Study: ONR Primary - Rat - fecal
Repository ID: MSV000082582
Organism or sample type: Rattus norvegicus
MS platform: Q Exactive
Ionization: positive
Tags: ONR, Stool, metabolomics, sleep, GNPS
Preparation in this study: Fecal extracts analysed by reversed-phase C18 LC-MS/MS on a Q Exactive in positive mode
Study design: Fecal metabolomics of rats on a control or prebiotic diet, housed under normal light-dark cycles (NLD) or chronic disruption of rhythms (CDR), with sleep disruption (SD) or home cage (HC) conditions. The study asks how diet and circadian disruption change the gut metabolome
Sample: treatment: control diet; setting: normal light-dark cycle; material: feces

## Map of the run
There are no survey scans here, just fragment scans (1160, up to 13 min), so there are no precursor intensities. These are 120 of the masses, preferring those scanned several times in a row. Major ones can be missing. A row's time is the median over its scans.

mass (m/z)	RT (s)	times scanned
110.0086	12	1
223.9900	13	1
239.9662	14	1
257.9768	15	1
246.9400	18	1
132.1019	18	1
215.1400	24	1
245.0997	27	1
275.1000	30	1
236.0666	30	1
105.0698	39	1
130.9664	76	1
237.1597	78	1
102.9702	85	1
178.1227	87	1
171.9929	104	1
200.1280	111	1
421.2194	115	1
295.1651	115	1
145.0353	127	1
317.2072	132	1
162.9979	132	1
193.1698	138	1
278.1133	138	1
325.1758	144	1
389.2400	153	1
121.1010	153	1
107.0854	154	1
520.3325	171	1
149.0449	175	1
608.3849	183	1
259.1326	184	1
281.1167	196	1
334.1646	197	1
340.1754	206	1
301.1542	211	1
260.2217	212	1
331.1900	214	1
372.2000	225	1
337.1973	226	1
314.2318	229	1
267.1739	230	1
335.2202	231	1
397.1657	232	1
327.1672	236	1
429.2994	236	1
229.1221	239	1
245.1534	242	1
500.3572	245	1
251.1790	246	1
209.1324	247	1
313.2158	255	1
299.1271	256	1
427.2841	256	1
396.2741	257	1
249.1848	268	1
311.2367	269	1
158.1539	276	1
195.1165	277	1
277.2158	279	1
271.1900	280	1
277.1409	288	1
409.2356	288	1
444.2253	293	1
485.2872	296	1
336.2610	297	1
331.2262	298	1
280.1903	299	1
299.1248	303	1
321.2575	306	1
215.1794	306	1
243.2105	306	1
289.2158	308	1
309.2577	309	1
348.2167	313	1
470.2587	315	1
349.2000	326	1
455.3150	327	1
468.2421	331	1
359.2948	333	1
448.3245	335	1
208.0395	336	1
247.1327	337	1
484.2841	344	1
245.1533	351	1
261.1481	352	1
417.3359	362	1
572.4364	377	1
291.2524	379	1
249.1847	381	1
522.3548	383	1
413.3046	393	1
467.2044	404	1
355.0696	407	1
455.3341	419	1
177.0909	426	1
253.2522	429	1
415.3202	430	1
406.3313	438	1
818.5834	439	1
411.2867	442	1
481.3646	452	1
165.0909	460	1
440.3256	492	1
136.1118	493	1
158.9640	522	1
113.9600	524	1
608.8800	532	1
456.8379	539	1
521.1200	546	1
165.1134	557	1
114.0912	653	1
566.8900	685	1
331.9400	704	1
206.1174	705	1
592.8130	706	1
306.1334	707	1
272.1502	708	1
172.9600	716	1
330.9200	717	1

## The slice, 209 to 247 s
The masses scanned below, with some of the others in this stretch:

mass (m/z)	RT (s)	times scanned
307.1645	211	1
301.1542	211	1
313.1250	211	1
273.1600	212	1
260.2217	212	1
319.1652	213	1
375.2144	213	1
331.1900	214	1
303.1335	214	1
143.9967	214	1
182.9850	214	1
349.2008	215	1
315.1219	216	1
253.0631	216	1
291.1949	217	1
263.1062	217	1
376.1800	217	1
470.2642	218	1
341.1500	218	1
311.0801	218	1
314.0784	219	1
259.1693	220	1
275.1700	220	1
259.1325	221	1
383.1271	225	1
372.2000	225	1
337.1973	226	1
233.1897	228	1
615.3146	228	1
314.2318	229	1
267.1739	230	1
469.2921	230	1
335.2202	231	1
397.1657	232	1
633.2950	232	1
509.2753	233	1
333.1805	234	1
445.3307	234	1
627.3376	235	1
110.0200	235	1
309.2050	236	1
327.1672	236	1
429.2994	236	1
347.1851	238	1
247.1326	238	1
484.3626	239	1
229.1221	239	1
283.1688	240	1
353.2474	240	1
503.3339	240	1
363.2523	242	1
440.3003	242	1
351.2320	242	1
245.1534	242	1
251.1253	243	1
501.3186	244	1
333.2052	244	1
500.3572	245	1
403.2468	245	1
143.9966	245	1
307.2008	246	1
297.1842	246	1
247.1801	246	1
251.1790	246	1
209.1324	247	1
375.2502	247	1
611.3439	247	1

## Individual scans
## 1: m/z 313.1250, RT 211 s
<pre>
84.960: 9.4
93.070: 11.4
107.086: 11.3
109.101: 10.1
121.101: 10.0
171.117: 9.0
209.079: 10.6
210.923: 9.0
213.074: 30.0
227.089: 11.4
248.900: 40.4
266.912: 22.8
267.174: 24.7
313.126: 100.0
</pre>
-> Tentative composition C13H22NaO7+. This spectrum alone may not be enough to confirm it.

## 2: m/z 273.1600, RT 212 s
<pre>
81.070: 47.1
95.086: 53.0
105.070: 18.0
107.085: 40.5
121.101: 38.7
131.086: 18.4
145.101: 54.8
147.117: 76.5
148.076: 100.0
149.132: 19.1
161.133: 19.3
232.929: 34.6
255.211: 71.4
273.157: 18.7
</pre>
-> Small ions: 161.133 C12H17+, 149.132 C11H17+, 147.117 C11H15+, 145.101 C11H13+, 131.086 C10H11+, 121.101 C9H13+, 107.085 C8H11+, 105.070 C8H9+, 95.086 C7H11+, 81.070 C6H9+. Formula: undetermined. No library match.

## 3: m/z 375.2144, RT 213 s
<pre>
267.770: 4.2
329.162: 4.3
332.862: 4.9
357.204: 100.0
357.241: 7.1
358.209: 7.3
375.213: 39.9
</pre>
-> Tentatively Prostaglandin E2, CCCCCC(O)C=CC1C(O)CC(=O)C1CC=CCCCC(=O)O or a related isomer (C20H32O5, [M+Na]+). Confidence 0.60.
Peak assignments:
  m/z 357.204 C20H30NaO4+ (loss of H2O)
  m/z 375.213 C20H32NaO5+ precursor
Ranked candidates for C20H32O5 [M+Na]+:
  Prostaglandin E2, CCCCCC(O)C=CC1C(O)CC(=O)C1CC=CCCCC(=O)O 43%
  PGI2, CCCCCC(O)C=CC1C(O)CC2OC(=CCCCC(=O)O)CC21 28%
  Prostaglandin H2, CCCCCC(O)C=CC1C2CC(OO2)C1CC=CCCCC(=O)O 10%
  not listed 19%

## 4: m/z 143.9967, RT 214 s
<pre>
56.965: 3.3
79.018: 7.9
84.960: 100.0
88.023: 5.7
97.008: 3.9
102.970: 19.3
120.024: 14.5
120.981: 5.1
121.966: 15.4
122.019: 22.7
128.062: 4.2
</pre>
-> Likely inorganic or metal-containing ion. A better scan would help confirm this. Confidence 0.78.

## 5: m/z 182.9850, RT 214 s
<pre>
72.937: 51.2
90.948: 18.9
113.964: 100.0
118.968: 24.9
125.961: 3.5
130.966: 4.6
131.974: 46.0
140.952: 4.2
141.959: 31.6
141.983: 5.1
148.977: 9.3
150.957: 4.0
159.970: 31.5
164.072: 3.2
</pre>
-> Likely inorganic or metal-containing ion. Confidence 0.80.

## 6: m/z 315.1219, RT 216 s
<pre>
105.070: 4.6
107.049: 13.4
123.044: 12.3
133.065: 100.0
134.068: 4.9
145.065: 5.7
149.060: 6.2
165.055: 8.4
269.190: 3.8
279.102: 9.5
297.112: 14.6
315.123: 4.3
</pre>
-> Ion C18H19O5+, likely [M+H]+ of C18H18O5; structure open. Confidence 0.98. Likely class: Furanoid lignans.
Peak assignments:
  m/z 105.070 C8H9+
  m/z 107.049 C7H7O+
  m/z 123.044 C7H7O2+
  m/z 133.065 C9H9O+
  m/z 145.065 C10H9O+
  m/z 149.060 C9H9O2+
  m/z 165.055 C9H9O3+
  m/z 279.102 C18H15O3+ (loss of 2 H2O)
  m/z 297.112 C18H17O4+ (loss of H2O)
  m/z 315.123 C18H19O5+ precursor
Ranked candidates for C18H18O5 [M+H]+:
  5-Hydroxyenterolactone, O=C1OCC(Cc2cccc(O)c2)C1Cc1cc(O)cc(O)c1 26%
  4'-Hydroxyenterolactone, O=C1OCC(Cc2ccc(O)c(O)c2)C1Cc1cccc(O)c1 10%
  4-Hydroxyenterolactone, O=C1OCC(Cc2cccc(O)c2)C1Cc1ccc(O)c(O)c1 8%
  6'-Hydroxyenterolactone, O=C1OCC(Cc2cc(O)ccc2O)C1Cc1cccc(O)c1 4%
  6-Hydroxyenterolactone, O=C1OCC(Cc2cccc(O)c2)C1Cc1cc(O)ccc1O 4%
  not listed 48%

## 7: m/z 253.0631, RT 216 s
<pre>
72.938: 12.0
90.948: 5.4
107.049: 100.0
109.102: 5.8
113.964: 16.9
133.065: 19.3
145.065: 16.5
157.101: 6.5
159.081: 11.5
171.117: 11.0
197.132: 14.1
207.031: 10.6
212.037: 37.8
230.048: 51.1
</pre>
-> Small ions: 157.101 C12H13+, 109.102 C8H13+, 107.049 C7H7O+. Formula: undetermined. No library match.

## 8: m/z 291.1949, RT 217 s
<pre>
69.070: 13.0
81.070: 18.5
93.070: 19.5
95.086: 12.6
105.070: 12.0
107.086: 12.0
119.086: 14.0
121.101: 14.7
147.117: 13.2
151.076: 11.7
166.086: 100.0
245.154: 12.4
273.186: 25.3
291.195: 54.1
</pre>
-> The ion is C18H27O3+. Confidence 0.97.
Peak assignments:
  m/z 69.070 C5H9+
  m/z 81.070 C6H9+
  m/z 93.070 C7H9+
  m/z 95.086 C7H11+
  m/z 105.070 C8H9+
  m/z 107.086 C8H11+
  m/z 119.086 C9H11+
  m/z 121.101 C9H13+
  m/z 147.117 C11H15+
  m/z 151.076 C9H11O2+
  m/z 245.154 C16H21O2+ (loss of C2H6O)
  m/z 273.186 C18H25O2+ (loss of H2O)
  m/z 291.195 C18H27O3+ precursor

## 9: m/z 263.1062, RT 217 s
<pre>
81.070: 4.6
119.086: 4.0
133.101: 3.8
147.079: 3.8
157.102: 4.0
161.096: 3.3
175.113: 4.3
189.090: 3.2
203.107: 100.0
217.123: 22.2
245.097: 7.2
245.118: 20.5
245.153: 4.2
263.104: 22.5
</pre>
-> Tentative composition C18H15O2+. Another ion of the same compound would help confirm this.

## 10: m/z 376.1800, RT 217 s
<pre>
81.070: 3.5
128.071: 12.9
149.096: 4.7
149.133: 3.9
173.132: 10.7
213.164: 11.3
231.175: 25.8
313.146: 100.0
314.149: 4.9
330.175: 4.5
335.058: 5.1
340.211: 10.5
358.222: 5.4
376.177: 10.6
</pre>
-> Small ions: 173.132 C13H17+, 128.071 C6H10NO2+. Tentative formulas, best first: C17H30NO6S+ 0.35. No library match.

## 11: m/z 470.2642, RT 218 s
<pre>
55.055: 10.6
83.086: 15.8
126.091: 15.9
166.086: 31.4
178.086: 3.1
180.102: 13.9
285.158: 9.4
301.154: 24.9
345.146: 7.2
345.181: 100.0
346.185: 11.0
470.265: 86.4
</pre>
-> Tentative composition C26H36N3O5+. May be an in-source fragment. Confidence 0.90.
Peak assignments:
  m/z 55.055 C4H7+
  m/z 83.086 C6H11+
  m/z 126.091 C7H12NO+
  m/z 166.086 C9H12NO2+
  m/z 180.102 C10H14NO2+
  m/z 301.154 C17H21N2O3+
  m/z 345.146 C18H21N2O5+
  m/z 345.181 C19H25N2O4+
  m/z 470.265 C26H36N3O5+ precursor

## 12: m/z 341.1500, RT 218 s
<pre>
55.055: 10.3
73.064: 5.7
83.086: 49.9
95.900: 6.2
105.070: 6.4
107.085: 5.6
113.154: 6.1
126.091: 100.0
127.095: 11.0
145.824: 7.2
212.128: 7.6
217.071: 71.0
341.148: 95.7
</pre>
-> Small ions: 126.091 C7H12NO+, 107.085 C8H11+, 105.070 C8H9+, 83.086 C6H11+, 55.055 C4H7+. Formula: undetermined. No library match.

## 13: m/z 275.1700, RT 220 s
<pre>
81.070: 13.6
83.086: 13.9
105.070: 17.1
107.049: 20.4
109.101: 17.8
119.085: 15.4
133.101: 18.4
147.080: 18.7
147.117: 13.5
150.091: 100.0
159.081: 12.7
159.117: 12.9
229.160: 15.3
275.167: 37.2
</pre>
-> Formula: undetermined. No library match.

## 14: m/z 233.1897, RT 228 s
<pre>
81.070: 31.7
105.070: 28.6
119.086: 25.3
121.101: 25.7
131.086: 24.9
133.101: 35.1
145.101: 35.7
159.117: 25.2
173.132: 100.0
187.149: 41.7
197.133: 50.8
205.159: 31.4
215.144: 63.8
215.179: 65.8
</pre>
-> The ion is C16H25O+. Confidence 1.00.
Peak assignments:
  m/z 81.070 C6H9+
  m/z 105.070 C8H9+
  m/z 119.086 C9H11+
  m/z 121.101 C9H13+
  m/z 131.086 C10H11+
  m/z 133.101 C10H13+
  m/z 145.101 C11H13+ (loss of C5H12O)
  m/z 159.117 C12H15+ (loss of C4H10O)
  m/z 173.132 C13H17+ (loss of C3H8O)
  m/z 187.149 C14H19+ (loss of C2H6O)
  m/z 205.159 C14H21O+ (loss of C2H4)
  m/z 215.179 C16H23+ (loss of H2O)

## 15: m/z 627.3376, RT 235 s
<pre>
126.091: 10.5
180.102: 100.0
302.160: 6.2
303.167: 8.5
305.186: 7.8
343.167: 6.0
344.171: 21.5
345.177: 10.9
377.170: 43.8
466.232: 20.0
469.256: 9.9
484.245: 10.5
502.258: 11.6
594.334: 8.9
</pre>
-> Ion C33H47N4O8+, likely [M+H]+ of C33H46N4O8; structure open. Confidence 0.80. Likely class: Tetrapyrroles and derivatives.
Peak assignments:
  m/z 126.091 C7H12NO+
  m/z 180.102 C10H14NO2+
  m/z 302.160 C14H24NO6+
  m/z 303.167 C12H23N4O5+
  m/z 305.186 C17H25N2O3+
  m/z 343.167 C19H23N2O4+
  m/z 344.171 C16H26NO7+
  m/z 345.177 C14H25N4O6+
  m/z 377.170 C19H25N2O6+
  m/z 466.232 C26H32N3O5+
  m/z 469.256 C23H37N2O8+
  m/z 484.245 C26H34N3O6+
  m/z 502.258 C31H36NO5+

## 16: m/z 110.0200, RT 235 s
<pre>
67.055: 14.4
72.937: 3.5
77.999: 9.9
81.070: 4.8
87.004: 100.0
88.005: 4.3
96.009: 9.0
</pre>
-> Likely inorganic or metal-containing ion. A better scan would help confirm this. Confidence 0.90.

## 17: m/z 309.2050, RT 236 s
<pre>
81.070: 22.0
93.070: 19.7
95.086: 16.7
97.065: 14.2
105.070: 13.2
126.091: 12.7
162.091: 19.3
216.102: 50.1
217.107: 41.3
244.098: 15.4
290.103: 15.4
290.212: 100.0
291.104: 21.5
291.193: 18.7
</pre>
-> Tentative composition C18H29O4+. A better scan would help confirm this.

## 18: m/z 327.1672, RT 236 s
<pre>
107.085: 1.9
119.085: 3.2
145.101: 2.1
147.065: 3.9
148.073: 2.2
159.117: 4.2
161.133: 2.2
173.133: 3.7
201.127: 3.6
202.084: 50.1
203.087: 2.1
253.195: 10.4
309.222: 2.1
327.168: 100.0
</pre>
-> Small ions: 173.133 C13H17+, 159.117 C12H15+, 147.065 C6H11O4+, 119.085 C9H11+. Formula: undetermined. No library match.

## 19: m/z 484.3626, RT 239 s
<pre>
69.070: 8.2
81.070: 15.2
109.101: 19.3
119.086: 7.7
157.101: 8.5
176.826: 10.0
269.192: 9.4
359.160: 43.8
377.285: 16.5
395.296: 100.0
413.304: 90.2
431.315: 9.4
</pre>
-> Ion C27H50NO6+, likely [M+NH4]+ of C27H46O6; structure open. Confidence 0.97.
Peak assignments:
  m/z 69.070 C5H9+
  m/z 81.070 C6H9+
  m/z 109.101 C8H13+
  m/z 119.086 C9H11+
  m/z 157.101 C12H13+
  m/z 395.296 C27H39O2+
  m/z 413.304 C27H41O3+
  m/z 431.315 C27H43O4+ (loss of 2 H2O + NH3)

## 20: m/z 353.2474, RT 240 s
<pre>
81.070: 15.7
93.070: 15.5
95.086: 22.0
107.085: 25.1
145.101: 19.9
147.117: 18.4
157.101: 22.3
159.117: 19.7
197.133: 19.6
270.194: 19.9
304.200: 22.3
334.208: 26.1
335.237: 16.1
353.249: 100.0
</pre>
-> Tentative composition C24H33O2+. Confidence 0.70.
Peak assignments:
  m/z 81.070 C6H9+
  m/z 93.070 C7H9+
  m/z 95.086 C7H11+
  m/z 107.085 C8H11+
  m/z 145.101 C11H13+
  m/z 147.117 C11H15+
  m/z 157.101 C12H13+
  m/z 159.117 C12H15+
  m/z 197.133 C15H17+
  m/z 335.237 C24H31O+ (loss of H2O)
  m/z 353.249 C24H33O2+ precursor

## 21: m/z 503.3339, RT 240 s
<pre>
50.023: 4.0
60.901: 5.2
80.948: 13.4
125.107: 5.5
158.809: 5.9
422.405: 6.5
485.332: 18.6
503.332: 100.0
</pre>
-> Tentative composition C28H48NaO6+. A better scan would help confirm this.

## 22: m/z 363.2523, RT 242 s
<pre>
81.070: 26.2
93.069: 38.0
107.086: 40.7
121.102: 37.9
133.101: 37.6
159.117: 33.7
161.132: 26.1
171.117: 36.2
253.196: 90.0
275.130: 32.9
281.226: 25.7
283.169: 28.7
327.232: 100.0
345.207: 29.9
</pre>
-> Ion C22H35O4+, likely [M+H]+ of C22H34O4; structure open. Confidence 0.76. Likely class: Steroids and steroid derivatives.
Peak assignments:
  m/z 81.070 C6H9+
  m/z 93.069 C7H9+
  m/z 107.086 C8H11+
  m/z 121.102 C9H13+
  m/z 133.101 C10H13+
  m/z 159.117 C12H15+
  m/z 161.132 C12H17+
  m/z 171.117 C13H15+
  m/z 253.196 C19H25+
  m/z 281.226 C21H29+
  m/z 283.169 C19H23O2+
  m/z 327.232 C22H31O2+ (loss of 2 H2O)
Ranked candidates for C22H34O4 [M+H]+:
  CC(C(=O)O)C1CCC2C3CCC4CC(O)CCC4(C)C3C(=O)CC12C 35%
  CC1C(=O)OC2CC3C4CCC5CC(O)C(O)CC5(C)C4CCC3(C)C21 13%
  CC1C(=O)OC2CC3C4CCC5CC(O)CCC5(C)C4CC(O)C3(C)C21 8%
  CC1C(=O)OC2CC3C4CC(O)C5CC(O)CCC5(C)C4CCC3(C)C21 7%
  not listed 37%

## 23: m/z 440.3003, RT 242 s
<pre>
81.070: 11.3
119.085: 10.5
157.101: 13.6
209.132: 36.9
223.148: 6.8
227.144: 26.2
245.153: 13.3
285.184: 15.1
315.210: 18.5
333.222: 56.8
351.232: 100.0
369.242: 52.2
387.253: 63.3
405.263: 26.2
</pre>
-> Ion C24H42NO6+, likely [M+NH4]+ of C24H38O6; structure open. Confidence 0.89.
Peak assignments:
  m/z 81.070 C6H9+
  m/z 119.085 C9H11+
  m/z 157.101 C12H13+
  m/z 209.132 C16H17+
  m/z 223.148 C17H19+
  m/z 227.144 C16H19O+
  m/z 351.232 C24H31O2+
  m/z 369.242 C24H33O3+
  m/z 387.253 C24H35O4+ (loss of 2 H2O + NH3)
  m/z 405.263 C24H37O5+ (loss of H2O + NH3)
Ranked candidates for C24H38O6 [M+NH4]+:
  CC(CCC(=O)O)C1CCC2C3C(=O)C(O)C4CC(O)CCC4(C)C3CC(O)C12C 15%
  CC(CCC(=O)O)C1CCC2C3C(O)CC4CC(O)CCC4(C)C3C(=O)C(O)C12C 11%
  CC(CCC(=O)O)C1CCC2C3C(O)CC4CC(=O)C(O)CC4(C)C3CC(O)C12C 5%
  not listed 69%

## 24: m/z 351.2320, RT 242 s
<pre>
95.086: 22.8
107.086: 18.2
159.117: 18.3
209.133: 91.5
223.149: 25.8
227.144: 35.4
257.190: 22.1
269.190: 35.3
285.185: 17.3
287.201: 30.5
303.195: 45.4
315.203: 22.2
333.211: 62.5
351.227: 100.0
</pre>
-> Likely calcium adduct ion: CaC18H35N2O2+. Confidence 0.53.

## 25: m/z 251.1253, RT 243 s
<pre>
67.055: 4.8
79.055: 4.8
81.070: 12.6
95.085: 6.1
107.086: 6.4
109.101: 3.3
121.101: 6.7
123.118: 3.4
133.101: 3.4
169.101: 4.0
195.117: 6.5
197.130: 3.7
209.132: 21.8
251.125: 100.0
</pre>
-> Ion C12H20NaO4+, likely [M+Na]+ of C12H20O4; structure open. Confidence 0.77.
Peak assignments:
  m/z 67.055 C5H7+
  m/z 79.055 C6H7+
  m/z 81.070 C6H9+
  m/z 95.085 C7H11+
  m/z 107.086 C8H11+
  m/z 109.101 C8H13+
  m/z 121.101 C9H13+
  m/z 123.118 C9H15+
  m/z 133.101 C10H13+
  m/z 251.125 C12H20NaO4+ precursor

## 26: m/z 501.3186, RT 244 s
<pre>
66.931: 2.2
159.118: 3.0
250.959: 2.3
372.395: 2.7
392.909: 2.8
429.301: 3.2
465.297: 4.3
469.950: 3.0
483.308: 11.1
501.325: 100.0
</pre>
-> Precursor loses H2O to 483.308, 2 H2O to 465.297. Tentative formulas, best first: C28H46NaO6+ 0.66; C25H50KO7+ 0.33. Top candidate: [M+Na]+ of C28H46O6. Under C28H46NaO6+: fragment formulas: 483.308 C28H44NaO5+, 429.301 C27H41O4+, 159.118 C12H15+. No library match.

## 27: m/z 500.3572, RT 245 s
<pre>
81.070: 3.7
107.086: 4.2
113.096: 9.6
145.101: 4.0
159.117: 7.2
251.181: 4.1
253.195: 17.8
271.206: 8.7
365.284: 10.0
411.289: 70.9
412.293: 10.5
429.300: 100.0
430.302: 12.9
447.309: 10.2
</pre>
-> Tentatively CC(CCC(=O)C(O)C(O)CO)C1CCC2C3C(O)CC4CC(O)CCC4(C)C3CC(O)C12C or a related isomer (C27H46O7, [M+NH4]+). Confidence 0.51. Likely class: Steroids and steroid derivatives.
Peak assignments:
  m/z 107.086 C8H11+
  m/z 113.096 C7H13O+
  m/z 145.101 C11H13+
  m/z 159.117 C12H15+
  m/z 251.181 C19H23+
  m/z 253.195 C19H25+
  m/z 271.206 C19H27O+
  m/z 365.284 C26H37O+
  m/z 411.289 C27H39O3+
  m/z 429.300 C27H41O4+
  m/z 447.309 C27H43O5+ (loss of 2 H2O + NH3)

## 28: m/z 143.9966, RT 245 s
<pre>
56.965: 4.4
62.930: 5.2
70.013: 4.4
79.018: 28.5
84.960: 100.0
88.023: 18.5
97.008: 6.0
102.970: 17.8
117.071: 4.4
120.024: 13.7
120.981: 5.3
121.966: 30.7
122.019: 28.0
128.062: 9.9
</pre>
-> Likely inorganic or metal-containing ion. A better scan would help confirm this. Confidence 0.78.

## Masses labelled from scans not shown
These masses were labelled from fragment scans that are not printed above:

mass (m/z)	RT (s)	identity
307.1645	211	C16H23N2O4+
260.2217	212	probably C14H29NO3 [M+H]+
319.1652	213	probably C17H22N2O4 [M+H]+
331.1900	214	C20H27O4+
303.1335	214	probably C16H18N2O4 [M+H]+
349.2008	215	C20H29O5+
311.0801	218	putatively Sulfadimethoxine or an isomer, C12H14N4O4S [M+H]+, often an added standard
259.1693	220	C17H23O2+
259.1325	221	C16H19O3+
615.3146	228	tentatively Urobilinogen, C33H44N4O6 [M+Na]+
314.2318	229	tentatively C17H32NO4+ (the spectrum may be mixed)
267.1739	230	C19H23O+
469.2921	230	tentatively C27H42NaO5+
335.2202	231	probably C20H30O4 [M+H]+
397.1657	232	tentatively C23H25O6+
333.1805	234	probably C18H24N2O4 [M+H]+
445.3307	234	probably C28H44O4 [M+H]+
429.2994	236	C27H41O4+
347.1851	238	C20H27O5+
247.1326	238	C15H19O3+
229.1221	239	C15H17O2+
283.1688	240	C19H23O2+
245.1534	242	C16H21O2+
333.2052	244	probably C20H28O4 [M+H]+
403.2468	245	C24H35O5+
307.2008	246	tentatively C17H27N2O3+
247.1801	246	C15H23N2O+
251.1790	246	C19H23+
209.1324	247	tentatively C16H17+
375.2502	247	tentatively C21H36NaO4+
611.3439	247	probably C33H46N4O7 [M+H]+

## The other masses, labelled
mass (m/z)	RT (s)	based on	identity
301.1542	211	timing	probably [M+H-H2O]+ of the molecule that gives 319.1652 (C17H22N2O4)
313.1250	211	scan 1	tentatively C13H22NaO7+
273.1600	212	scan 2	no label
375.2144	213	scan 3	tentatively Prostaglandin E2 or an isomer, C20H32O5 [M+Na]+
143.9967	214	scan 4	probably an inorganic or metal-containing ion
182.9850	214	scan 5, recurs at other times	probably an inorganic or metal-containing ion (perhaps background, or a peak's tail)
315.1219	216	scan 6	probably C18H18O5 [M+H]+
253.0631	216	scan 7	no label
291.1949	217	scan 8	C18H27O3+
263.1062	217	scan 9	tentatively C18H15O2+
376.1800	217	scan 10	no label
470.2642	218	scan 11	tentatively C26H36N3O5+
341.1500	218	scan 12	no label
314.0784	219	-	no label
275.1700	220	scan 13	no label
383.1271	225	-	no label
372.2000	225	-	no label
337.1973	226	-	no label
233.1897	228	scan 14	C16H25O+
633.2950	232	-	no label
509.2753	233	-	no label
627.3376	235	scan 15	probably C33H46N4O8 [M+H]+
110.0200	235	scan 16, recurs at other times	probably an inorganic or metal-containing ion (perhaps background, or a peak's tail)
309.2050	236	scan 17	tentatively C18H29O4+
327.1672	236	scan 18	no label
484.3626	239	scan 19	probably C27H46O6 [M+NH4]+
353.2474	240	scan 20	tentatively C24H33O2+
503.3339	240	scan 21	tentatively C28H48NaO6+
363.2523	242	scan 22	probably C22H34O4 [M+H]+
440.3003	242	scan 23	probably C24H38O6 [M+NH4]+
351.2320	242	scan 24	probably a calcium adduct ion
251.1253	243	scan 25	probably C12H20O4 [M+Na]+
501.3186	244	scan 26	no label
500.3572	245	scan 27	tentatively CC(CCC(=O)C(O)C(O)CO)C1CCC2C3C(O)CC4CC(O)CCC4(C)C3CC(O)C12C or an isomer, C27H46O7 [M+NH4]+
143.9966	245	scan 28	probably an inorganic or metal-containing ion
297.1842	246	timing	probably [M+H-2H2O]+ of the molecule that gives 333.2052 (C20H28O4)

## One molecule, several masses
- At 213 s, 2 masses probably come from one molecule, C17H22N2O4: 319.1652 [M+H]+ and 301.1542 [M+H-H2O]+.
- At 244 s, 2 masses probably come from one molecule, C20H28O4: 333.2052 [M+H]+ and 297.1842 [M+H-2H2O]+.